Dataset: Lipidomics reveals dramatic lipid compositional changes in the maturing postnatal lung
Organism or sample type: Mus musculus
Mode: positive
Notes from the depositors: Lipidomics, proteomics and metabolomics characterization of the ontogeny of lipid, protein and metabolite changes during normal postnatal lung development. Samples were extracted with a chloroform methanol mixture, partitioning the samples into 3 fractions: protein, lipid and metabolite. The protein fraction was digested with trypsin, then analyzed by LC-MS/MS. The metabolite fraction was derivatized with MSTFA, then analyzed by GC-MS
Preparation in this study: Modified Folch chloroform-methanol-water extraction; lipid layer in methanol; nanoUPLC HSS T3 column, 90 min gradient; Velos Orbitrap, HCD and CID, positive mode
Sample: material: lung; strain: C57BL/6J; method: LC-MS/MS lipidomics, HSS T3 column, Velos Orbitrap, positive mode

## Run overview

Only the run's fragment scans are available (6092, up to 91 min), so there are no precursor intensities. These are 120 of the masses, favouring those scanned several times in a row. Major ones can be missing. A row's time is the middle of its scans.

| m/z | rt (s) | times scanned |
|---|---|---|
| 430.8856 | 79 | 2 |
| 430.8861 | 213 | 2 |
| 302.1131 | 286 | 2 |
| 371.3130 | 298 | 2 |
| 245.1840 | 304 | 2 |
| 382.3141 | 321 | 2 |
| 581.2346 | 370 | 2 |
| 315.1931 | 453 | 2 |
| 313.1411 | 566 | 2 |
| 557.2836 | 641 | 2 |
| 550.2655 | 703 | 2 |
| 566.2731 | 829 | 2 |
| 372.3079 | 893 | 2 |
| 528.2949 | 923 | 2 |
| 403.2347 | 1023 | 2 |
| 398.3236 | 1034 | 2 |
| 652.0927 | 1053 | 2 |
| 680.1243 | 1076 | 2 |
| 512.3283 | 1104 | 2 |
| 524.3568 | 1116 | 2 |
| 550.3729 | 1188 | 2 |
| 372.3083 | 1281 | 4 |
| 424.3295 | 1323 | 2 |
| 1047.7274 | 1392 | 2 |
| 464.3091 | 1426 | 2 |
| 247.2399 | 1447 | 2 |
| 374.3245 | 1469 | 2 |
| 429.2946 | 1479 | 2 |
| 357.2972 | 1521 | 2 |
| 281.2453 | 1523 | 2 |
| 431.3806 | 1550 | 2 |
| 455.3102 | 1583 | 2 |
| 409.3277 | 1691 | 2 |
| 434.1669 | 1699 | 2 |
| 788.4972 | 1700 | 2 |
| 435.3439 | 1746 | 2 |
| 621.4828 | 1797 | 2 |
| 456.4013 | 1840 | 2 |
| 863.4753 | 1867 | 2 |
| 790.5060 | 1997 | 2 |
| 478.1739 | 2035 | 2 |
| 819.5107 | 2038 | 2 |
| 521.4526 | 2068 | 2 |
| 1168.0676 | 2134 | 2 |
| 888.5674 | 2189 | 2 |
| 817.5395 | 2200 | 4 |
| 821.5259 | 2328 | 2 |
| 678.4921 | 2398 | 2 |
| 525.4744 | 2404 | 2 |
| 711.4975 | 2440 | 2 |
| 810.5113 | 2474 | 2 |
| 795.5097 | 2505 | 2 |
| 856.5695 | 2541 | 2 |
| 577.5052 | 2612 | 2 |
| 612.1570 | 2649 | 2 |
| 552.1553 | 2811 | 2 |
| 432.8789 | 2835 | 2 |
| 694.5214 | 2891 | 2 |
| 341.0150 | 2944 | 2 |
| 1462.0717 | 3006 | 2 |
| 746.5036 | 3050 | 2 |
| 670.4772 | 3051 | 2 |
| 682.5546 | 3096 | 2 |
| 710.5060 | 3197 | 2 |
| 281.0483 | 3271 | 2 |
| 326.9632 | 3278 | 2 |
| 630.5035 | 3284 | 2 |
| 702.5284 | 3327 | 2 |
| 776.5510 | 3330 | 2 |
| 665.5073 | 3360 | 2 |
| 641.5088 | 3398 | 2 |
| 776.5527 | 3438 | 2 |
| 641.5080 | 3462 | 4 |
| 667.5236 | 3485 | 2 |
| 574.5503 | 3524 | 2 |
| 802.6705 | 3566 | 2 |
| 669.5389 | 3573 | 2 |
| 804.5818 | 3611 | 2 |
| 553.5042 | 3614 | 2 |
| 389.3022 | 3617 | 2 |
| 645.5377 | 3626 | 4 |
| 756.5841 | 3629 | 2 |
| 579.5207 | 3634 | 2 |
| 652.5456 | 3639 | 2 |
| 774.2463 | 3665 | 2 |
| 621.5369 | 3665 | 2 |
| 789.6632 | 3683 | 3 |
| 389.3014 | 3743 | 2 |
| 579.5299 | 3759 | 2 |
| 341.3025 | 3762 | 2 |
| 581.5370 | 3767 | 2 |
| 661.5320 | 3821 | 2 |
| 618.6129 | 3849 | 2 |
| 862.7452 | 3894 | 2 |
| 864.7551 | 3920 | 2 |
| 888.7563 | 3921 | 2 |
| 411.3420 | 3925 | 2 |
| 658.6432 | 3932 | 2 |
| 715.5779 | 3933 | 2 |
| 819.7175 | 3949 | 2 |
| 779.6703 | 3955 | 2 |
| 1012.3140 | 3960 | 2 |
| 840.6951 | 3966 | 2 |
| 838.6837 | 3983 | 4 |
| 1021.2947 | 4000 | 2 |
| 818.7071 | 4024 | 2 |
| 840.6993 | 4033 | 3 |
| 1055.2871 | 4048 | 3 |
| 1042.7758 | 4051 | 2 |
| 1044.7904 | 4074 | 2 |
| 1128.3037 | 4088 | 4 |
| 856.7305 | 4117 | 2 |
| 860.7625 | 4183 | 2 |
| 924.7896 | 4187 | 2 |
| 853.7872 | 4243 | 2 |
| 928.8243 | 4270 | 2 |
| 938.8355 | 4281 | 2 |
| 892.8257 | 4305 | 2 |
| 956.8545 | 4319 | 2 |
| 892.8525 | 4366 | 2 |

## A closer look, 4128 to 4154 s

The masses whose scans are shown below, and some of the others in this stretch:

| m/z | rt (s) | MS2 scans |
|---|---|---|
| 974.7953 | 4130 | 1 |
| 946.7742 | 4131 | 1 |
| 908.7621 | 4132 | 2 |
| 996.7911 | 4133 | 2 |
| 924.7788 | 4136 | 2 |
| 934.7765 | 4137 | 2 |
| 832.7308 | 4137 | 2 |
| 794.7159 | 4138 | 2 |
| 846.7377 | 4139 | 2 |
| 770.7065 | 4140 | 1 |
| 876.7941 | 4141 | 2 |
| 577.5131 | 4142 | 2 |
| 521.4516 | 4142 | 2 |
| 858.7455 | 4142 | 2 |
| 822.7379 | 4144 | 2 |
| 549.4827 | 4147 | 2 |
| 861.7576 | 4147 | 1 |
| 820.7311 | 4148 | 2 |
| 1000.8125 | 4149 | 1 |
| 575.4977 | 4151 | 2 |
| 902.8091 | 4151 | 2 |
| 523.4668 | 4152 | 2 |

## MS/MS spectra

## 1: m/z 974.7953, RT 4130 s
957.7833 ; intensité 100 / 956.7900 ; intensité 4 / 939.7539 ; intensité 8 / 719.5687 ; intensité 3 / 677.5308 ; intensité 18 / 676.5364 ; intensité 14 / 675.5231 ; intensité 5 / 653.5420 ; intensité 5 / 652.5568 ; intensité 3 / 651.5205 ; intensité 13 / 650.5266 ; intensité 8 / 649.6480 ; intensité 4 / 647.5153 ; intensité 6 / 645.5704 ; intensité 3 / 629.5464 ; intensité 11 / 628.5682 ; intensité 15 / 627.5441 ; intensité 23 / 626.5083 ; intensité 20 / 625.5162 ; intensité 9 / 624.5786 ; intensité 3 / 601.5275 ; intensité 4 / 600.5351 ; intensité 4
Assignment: Ion formula probably C59H108NO9+.

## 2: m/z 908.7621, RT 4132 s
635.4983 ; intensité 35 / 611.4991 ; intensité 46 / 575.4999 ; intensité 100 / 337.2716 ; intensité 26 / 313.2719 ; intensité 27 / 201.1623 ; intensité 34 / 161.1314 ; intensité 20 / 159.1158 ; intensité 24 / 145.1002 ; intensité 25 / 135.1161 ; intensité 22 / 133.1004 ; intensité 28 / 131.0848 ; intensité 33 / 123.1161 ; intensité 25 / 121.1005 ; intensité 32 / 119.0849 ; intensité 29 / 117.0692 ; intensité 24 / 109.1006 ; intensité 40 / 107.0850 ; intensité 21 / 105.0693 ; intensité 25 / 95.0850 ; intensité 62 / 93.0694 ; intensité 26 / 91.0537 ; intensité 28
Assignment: Level 3: TG 55:7 | C58H98O6 | [M+NH4]+.
Annotated peaks: m/z 635.4983 C42H67O4+; m/z 611.4991 C40H67O4+; m/z 575.4999 C37H67O4+; m/z 337.2716 C21H37O3+; m/z 313.2719 C19H37O3+; m/z 201.1623 C15H21+; m/z 161.1314 C12H17+; m/z 159.1158 C12H15+; m/z 145.1002 C11H13+; m/z 135.1161 C10H15+; m/z 133.1004 C10H13+; m/z 131.0848 C10H11+; m/z 123.1161 C9H15+; m/z 121.1005 C9H13+; m/z 119.0849 C9H11+; m/z 117.0692 C9H9+; m/z 109.1006 C8H13+; m/z 107.0850 C8H11+; m/z 105.0693 C8H9+; m/z 95.0850 C7H11+; m/z 93.0694 C7H9+; m/z 91.0537 C7H7+

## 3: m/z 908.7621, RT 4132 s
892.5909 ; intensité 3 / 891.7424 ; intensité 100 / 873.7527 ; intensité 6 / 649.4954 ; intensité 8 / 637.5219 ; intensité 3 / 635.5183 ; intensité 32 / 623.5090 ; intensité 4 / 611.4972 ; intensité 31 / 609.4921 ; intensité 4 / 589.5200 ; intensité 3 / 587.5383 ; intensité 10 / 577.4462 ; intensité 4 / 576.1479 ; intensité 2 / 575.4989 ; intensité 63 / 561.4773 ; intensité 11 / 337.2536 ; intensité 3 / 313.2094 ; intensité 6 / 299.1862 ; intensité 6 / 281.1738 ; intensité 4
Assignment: Ion C58H102NO6+, likely [M+NH4]+ of C58H98O6; structure open. Class: Glycerolipids.
Annotated peaks: m/z 891.7424 C58H99O6+ (NH3 lost); m/z 635.5183 C39H71O6+; m/z 611.4972 C40H67O4+; m/z 587.5383 C39H71O3+; m/z 575.4989 C37H67O4+

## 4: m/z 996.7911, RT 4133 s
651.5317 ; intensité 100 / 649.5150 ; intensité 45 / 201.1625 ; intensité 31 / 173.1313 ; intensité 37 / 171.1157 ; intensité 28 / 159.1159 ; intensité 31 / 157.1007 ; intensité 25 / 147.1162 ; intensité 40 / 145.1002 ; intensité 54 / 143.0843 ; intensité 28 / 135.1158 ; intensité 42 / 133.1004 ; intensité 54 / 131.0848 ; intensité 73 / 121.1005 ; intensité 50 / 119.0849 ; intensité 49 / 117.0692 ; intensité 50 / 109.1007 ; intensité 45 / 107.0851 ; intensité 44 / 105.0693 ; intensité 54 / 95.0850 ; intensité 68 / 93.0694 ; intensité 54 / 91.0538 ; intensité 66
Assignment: Level 3: TG 62:12 | C65H102O6 | [M+NH4]+.
Annotated peaks: m/z 651.5317 C43H71O4+; m/z 649.5150 C43H69O4+; m/z 201.1625 C15H21+; m/z 173.1313 C13H17+; m/z 171.1157 C13H15+; m/z 159.1159 C12H15+; m/z 157.1007 C12H13+; m/z 147.1162 C11H15+; m/z 145.1002 C11H13+; m/z 143.0843 C11H11+; m/z 135.1158 C10H15+; m/z 133.1004 C10H13+; m/z 131.0848 C10H11+; m/z 121.1005 C9H13+; m/z 119.0849 C9H11+; m/z 117.0692 C9H9+; m/z 109.1007 C8H13+; m/z 107.0851 C8H11+; m/z 105.0693 C8H9+; m/z 95.0850 C7H11+; m/z 93.0694 C7H9+; m/z 91.0538 C7H7+

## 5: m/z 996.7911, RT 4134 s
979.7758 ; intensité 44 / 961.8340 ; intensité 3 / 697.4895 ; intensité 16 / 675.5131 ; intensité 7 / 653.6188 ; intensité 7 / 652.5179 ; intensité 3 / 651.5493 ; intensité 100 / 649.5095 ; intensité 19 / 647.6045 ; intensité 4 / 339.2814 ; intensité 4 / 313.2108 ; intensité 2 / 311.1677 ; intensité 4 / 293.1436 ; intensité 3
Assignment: Ion formula probably C65H106NO6+.
Annotated peaks: m/z 653.6188 C45H81O2+; m/z 651.5493 C40H75O6+

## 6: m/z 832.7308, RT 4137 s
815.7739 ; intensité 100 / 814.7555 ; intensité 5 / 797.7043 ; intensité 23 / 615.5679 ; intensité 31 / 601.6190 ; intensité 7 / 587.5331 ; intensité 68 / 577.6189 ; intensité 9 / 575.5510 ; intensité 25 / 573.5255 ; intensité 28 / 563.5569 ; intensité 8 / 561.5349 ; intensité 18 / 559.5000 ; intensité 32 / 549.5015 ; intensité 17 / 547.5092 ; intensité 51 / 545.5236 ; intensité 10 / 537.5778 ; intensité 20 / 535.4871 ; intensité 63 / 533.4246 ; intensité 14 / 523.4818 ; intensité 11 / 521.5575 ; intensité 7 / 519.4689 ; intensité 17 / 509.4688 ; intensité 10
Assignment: Ion formula probably C52H98NO6+.

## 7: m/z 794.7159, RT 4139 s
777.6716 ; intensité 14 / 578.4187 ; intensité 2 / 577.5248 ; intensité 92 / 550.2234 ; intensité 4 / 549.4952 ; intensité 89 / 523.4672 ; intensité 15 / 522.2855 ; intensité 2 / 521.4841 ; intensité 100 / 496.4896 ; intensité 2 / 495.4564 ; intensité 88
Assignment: Ion formula probably C49H96NO6+.

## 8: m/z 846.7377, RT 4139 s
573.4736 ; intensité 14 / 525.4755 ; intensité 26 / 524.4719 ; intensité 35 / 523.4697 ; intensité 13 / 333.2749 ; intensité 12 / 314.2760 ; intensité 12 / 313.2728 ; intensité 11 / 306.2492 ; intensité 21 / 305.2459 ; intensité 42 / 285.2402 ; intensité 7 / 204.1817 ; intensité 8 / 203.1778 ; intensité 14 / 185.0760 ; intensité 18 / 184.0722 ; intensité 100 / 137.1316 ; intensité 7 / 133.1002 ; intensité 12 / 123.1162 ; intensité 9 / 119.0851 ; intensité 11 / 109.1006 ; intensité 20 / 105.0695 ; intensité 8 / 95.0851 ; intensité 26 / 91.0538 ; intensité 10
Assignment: Small ions: 137.1316 C10H17+, 133.1002 C10H13+, 123.1162 C9H15+, 119.0851 C9H11+, 109.1006 C8H13+, 105.0695 C8H9+, 95.0851 C7H11+, 91.0538 C7H7+. Formula: undetermined. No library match.

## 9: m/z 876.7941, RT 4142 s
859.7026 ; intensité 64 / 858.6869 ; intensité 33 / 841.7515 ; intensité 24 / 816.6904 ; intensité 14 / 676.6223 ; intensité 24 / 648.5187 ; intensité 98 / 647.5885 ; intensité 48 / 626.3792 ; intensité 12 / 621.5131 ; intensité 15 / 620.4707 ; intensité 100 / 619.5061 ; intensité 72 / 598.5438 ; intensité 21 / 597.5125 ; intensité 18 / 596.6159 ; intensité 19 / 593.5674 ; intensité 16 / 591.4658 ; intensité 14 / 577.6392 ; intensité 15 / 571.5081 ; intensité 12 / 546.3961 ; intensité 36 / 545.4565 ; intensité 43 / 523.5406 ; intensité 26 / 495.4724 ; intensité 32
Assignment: Ion formula probably C55H106NO6+.

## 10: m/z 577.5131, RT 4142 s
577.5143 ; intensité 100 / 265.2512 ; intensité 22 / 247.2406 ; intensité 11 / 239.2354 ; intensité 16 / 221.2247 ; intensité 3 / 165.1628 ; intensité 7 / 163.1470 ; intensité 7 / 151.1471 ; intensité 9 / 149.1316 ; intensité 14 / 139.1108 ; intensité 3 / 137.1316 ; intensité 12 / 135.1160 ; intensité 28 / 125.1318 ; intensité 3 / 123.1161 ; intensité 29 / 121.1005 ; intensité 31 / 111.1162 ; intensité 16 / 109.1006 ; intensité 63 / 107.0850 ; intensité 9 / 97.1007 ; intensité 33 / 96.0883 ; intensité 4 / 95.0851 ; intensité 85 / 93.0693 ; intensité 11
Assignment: Ion C37H69O4+, likely [M+H-H2O]+ of C37H70O5; structure open. Class: Glycerolipids.
Annotated peaks: m/z 577.5143 C37H69O4+ (precursor); m/z 265.2512 C18H33O+; m/z 247.2406 C18H31+; m/z 239.2354 C16H31O+; m/z 165.1628 C12H21+; m/z 163.1470 C12H19+; m/z 151.1471 C11H19+; m/z 149.1316 C11H17+; m/z 137.1316 C10H17+; m/z 135.1160 C10H15+; m/z 125.1318 C9H17+; m/z 123.1161 C9H15+; m/z 121.1005 C9H13+; m/z 111.1162 C8H15+; m/z 109.1006 C8H13+; m/z 107.0850 C8H11+; m/z 97.1007 C7H13+; m/z 95.0851 C7H11+; m/z 93.0693 C7H9+

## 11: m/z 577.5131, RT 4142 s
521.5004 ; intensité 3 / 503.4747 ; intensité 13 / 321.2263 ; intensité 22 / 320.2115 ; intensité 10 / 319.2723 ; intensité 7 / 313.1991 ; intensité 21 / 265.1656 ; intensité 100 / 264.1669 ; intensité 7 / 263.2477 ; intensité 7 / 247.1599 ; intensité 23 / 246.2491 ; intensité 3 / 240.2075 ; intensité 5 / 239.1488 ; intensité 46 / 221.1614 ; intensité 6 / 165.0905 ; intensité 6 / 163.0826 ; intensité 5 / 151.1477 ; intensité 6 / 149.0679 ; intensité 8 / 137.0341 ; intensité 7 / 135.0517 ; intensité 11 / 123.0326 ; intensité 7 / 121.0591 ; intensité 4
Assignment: The ion is C37H69O4+. This scan alone may not settle the call. Some main peaks are unassigned, so the spectrum may be mixed.

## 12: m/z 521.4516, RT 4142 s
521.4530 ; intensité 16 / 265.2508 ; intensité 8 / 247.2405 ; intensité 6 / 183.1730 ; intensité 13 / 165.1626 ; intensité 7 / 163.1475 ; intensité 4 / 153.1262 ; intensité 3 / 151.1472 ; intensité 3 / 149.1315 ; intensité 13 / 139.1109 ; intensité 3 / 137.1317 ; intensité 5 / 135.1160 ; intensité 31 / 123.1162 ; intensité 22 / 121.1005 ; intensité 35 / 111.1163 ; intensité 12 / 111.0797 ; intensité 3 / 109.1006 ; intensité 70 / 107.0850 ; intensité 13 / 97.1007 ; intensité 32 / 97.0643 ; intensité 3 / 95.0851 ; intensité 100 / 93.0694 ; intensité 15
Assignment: The ion is C33H61O4+. Class: Glycerolipids.
Annotated peaks: m/z 521.4530 C33H61O4+ (precursor); m/z 265.2508 C18H33O+; m/z 247.2405 C18H31+; m/z 183.1730 C12H23O+; m/z 165.1626 C12H21+; m/z 163.1475 C12H19+; m/z 149.1315 C11H17+; m/z 137.1317 C10H17+; m/z 135.1160 C10H15+; m/z 123.1162 C9H15+; m/z 121.1005 C9H13+; m/z 111.1163 C8H15+; m/z 109.1006 C8H13+; m/z 107.0850 C8H11+; m/z 97.1007 C7H13+; m/z 95.0851 C7H11+; m/z 93.0694 C7H9+

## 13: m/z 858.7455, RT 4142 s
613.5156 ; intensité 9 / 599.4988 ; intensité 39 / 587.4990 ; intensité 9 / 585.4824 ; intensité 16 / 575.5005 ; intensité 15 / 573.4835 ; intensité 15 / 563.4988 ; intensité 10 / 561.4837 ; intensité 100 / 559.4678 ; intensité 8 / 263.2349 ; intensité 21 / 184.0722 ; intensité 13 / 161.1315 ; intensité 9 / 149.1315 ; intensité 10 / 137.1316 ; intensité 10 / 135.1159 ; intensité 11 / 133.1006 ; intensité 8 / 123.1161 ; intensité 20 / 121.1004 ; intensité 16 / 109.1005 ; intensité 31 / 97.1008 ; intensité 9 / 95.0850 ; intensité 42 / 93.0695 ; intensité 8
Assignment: triacylglycerol; TG 51:4; C54H96O6; [M+NH4]+.
Annotated peaks: m/z 613.5156 C40H69O4+; m/z 599.4988 C39H67O4+; m/z 587.4990 C38H67O4+; m/z 585.4824 C38H65O4+; m/z 575.5005 C37H67O4+; m/z 573.4835 C37H65O4+; m/z 563.4988 C36H67O4+; m/z 561.4837 C36H65O4+; m/z 559.4678 C36H63O4+; m/z 263.2349 C18H31O+; m/z 161.1315 C12H17+; m/z 149.1315 C11H17+; m/z 137.1316 C10H17+; m/z 135.1159 C10H15+; m/z 133.1006 C10H13+; m/z 123.1161 C9H15+; m/z 121.1004 C9H13+; m/z 109.1005 C8H13+; m/z 97.1008 C7H13+; m/z 95.0850 C7H11+; m/z 93.0695 C7H9+

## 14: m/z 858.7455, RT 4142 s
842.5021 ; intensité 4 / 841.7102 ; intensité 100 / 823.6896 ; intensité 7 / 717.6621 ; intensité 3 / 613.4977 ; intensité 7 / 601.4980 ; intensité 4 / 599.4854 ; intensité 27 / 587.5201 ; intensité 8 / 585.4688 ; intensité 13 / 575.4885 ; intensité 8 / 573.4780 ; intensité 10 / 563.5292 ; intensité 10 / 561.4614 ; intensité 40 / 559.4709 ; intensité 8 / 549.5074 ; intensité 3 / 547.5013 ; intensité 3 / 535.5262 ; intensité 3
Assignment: Ion formula probably C54H100NO6+.

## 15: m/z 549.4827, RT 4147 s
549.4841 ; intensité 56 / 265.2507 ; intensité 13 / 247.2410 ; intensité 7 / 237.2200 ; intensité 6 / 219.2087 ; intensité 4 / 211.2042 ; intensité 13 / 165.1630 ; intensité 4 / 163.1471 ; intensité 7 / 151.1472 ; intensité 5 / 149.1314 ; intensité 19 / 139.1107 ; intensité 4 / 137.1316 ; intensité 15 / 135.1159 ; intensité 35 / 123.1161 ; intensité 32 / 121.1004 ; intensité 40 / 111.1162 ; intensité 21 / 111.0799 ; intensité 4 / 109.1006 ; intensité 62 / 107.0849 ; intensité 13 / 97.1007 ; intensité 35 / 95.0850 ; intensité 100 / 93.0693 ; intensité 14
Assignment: The ion is C35H65O4+.
Annotated peaks: m/z 549.4841 C35H65O4+ (precursor); m/z 265.2507 C18H33O+; m/z 247.2410 C18H31+; m/z 237.2200 C16H29O+; m/z 219.2087 C16H27+; m/z 211.2042 C14H27O+; m/z 165.1630 C12H21+; m/z 163.1471 C12H19+; m/z 151.1472 C11H19+; m/z 149.1314 C11H17+; m/z 139.1107 C9H15O+; m/z 137.1316 C10H17+; m/z 135.1159 C10H15+; m/z 123.1161 C9H15+; m/z 121.1004 C9H13+; m/z 111.1162 C8H15+; m/z 111.0799 C7H11O+; m/z 109.1006 C8H13+; m/z 107.0849 C8H11+; m/z 97.1007 C7H13+; m/z 95.0850 C7H11+; m/z 93.0693 C7H9+

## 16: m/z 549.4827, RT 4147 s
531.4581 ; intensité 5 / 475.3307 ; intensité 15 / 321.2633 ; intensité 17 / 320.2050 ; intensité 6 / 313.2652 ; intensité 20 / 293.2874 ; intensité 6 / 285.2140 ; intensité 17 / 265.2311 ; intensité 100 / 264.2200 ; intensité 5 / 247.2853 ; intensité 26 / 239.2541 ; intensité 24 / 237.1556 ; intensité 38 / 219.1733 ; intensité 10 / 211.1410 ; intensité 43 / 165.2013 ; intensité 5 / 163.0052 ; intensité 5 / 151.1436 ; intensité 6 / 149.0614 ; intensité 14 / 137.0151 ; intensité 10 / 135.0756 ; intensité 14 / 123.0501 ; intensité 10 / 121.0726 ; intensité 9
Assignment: The ion is C35H65O4+. This scan alone may not settle the call. Some main peaks are unassigned, so the spectrum may be mixed.

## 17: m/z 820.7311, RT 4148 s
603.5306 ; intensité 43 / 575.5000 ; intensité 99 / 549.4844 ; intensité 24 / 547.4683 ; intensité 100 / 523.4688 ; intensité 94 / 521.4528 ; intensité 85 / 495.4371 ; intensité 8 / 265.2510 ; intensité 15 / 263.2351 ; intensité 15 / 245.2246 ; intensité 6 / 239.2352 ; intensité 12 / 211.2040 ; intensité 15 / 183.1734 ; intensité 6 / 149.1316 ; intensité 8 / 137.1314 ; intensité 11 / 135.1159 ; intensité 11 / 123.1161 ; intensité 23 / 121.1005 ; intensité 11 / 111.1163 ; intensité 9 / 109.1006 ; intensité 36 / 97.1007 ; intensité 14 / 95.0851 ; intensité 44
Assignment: triacylglycerol; TG 48:2; C51H94O6; [M+NH4]+.
Annotated peaks: m/z 603.5306 C39H71O4+; m/z 575.5000 C37H67O4+; m/z 549.4844 C35H65O4+; m/z 547.4683 C35H63O4+; m/z 523.4688 C33H63O4+; m/z 521.4528 C33H61O4+; m/z 495.4371 C31H59O4+; m/z 265.2510 C18H33O+; m/z 263.2351 C18H31O+; m/z 245.2246 C18H29+; m/z 239.2352 C16H31O+; m/z 211.2040 C14H27O+; m/z 183.1734 C12H23O+; m/z 149.1316 C11H17+; m/z 137.1314 C10H17+; m/z 135.1159 C10H15+; m/z 123.1161 C9H15+; m/z 121.1005 C9H13+; m/z 111.1163 C8H15+; m/z 109.1006 C8H13+; m/z 97.1007 C7H13+; m/z 95.0851 C7H11+

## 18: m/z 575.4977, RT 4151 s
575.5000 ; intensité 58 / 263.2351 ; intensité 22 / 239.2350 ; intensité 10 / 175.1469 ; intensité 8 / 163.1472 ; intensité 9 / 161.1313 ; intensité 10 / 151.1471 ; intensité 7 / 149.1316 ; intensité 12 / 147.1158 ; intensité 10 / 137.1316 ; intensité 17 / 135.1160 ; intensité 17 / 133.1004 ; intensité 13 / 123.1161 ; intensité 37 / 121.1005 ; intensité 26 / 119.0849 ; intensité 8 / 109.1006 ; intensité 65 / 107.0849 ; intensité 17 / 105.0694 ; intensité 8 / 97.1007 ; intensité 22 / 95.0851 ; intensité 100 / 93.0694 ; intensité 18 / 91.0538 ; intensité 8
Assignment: Ion C37H67O4+, likely [M+H-H2O]+ of C37H68O5; structure open. Class: Glycerolipids.
Annotated peaks: m/z 575.5000 C37H67O4+ (precursor); m/z 263.2351 C18H31O+; m/z 239.2350 C16H31O+; m/z 175.1469 C13H19+; m/z 163.1472 C12H19+; m/z 161.1313 C12H17+; m/z 151.1471 C11H19+; m/z 149.1316 C11H17+; m/z 147.1158 C11H15+; m/z 137.1316 C10H17+; m/z 135.1160 C10H15+; m/z 133.1004 C10H13+; m/z 123.1161 C9H15+; m/z 121.1005 C9H13+; m/z 119.0849 C9H11+; m/z 109.1006 C8H13+; m/z 107.0849 C8H11+; m/z 105.0694 C8H9+; m/z 97.1007 C7H13+; m/z 95.0851 C7H11+; m/z 93.0694 C7H9+; m/z 91.0538 C7H7+

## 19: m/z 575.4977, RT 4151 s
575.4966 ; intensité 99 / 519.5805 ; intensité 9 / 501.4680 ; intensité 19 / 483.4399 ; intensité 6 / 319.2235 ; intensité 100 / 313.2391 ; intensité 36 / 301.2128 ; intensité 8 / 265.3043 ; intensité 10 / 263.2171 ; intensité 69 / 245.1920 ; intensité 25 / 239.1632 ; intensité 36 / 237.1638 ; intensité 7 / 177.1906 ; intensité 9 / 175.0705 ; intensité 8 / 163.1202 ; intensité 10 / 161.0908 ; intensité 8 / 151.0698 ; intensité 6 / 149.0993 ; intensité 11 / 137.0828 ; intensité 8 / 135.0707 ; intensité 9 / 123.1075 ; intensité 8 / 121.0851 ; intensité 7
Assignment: Small ions: 161.0908 C6H13N2O3+, 121.0851 C5H13O3+. Formula: undetermined. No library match.

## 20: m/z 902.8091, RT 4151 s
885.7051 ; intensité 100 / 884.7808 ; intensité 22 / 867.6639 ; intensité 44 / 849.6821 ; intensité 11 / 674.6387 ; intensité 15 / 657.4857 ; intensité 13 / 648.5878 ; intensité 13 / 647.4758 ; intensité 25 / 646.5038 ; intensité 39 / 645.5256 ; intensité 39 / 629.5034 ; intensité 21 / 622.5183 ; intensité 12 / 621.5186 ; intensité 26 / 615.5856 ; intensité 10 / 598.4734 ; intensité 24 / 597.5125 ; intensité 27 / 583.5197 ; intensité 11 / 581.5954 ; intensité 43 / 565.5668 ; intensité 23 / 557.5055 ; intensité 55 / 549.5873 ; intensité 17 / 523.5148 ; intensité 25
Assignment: Ion formula probably C57H108NO6+.

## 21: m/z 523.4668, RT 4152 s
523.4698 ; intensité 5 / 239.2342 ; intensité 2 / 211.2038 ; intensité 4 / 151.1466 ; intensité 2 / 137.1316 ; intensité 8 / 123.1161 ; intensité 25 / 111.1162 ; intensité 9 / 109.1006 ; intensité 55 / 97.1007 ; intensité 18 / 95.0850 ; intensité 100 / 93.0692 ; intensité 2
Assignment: The ion is C33H63O4+. Class: Glycerolipids.
Annotated peaks: m/z 523.4698 C33H63O4+ (precursor); m/z 137.1316 C10H17+; m/z 123.1161 C9H15+; m/z 111.1162 C8H15+; m/z 109.1006 C8H13+; m/z 97.1007 C7H13+; m/z 95.0850 C7H11+

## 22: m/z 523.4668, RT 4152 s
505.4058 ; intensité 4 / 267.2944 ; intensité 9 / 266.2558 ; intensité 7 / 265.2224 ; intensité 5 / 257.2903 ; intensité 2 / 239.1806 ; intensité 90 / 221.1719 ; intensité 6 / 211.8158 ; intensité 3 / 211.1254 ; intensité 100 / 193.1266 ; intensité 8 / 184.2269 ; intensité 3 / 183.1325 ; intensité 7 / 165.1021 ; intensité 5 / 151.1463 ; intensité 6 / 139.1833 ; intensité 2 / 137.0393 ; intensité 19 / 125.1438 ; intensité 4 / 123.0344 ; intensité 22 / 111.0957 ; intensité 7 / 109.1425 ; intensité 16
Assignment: The ion is C33H63O4+. This scan alone may not settle the call.

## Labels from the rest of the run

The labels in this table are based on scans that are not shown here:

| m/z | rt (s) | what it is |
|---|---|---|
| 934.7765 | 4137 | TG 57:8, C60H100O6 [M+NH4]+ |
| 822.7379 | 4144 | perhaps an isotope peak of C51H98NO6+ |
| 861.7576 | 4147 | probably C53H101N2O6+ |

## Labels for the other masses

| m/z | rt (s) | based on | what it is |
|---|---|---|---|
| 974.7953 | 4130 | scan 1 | tentatively C59H108NO9+ |
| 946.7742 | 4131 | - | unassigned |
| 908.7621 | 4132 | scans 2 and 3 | TG 55:7, C58H98O6 [M+NH4]+ |
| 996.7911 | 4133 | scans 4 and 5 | TG 62:12, C65H102O6 [M+NH4]+ |
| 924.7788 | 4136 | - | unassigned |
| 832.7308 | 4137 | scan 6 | tentatively C52H98NO6+ |
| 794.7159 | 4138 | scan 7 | tentatively C49H96NO6+ |
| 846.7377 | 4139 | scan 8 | unassigned |
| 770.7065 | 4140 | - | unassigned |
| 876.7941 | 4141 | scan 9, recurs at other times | tentatively C55H106NO6+ (perhaps background, or a peak's tail) |
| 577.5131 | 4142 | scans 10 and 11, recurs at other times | probably C37H70O5 [M+H-H2O]+ (perhaps background, or a peak's tail) |
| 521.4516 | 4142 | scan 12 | C33H61O4+ |
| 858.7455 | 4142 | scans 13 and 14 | TG 51:4, C54H96O6 [M+NH4]+ |
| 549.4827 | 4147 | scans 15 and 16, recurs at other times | C35H65O4+ (perhaps background, or a peak's tail) |
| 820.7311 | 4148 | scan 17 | TG 48:2, C51H94O6 [M+NH4]+ |
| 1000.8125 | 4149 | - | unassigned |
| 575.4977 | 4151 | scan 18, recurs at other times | probably C37H68O5 [M+H-H2O]+ (perhaps background, or a peak's tail) |
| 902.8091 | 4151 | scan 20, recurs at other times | tentatively C57H108NO6+ (perhaps background, or a peak's tail) |
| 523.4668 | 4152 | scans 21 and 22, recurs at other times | C33H63O4+ (perhaps background, or a peak's tail) |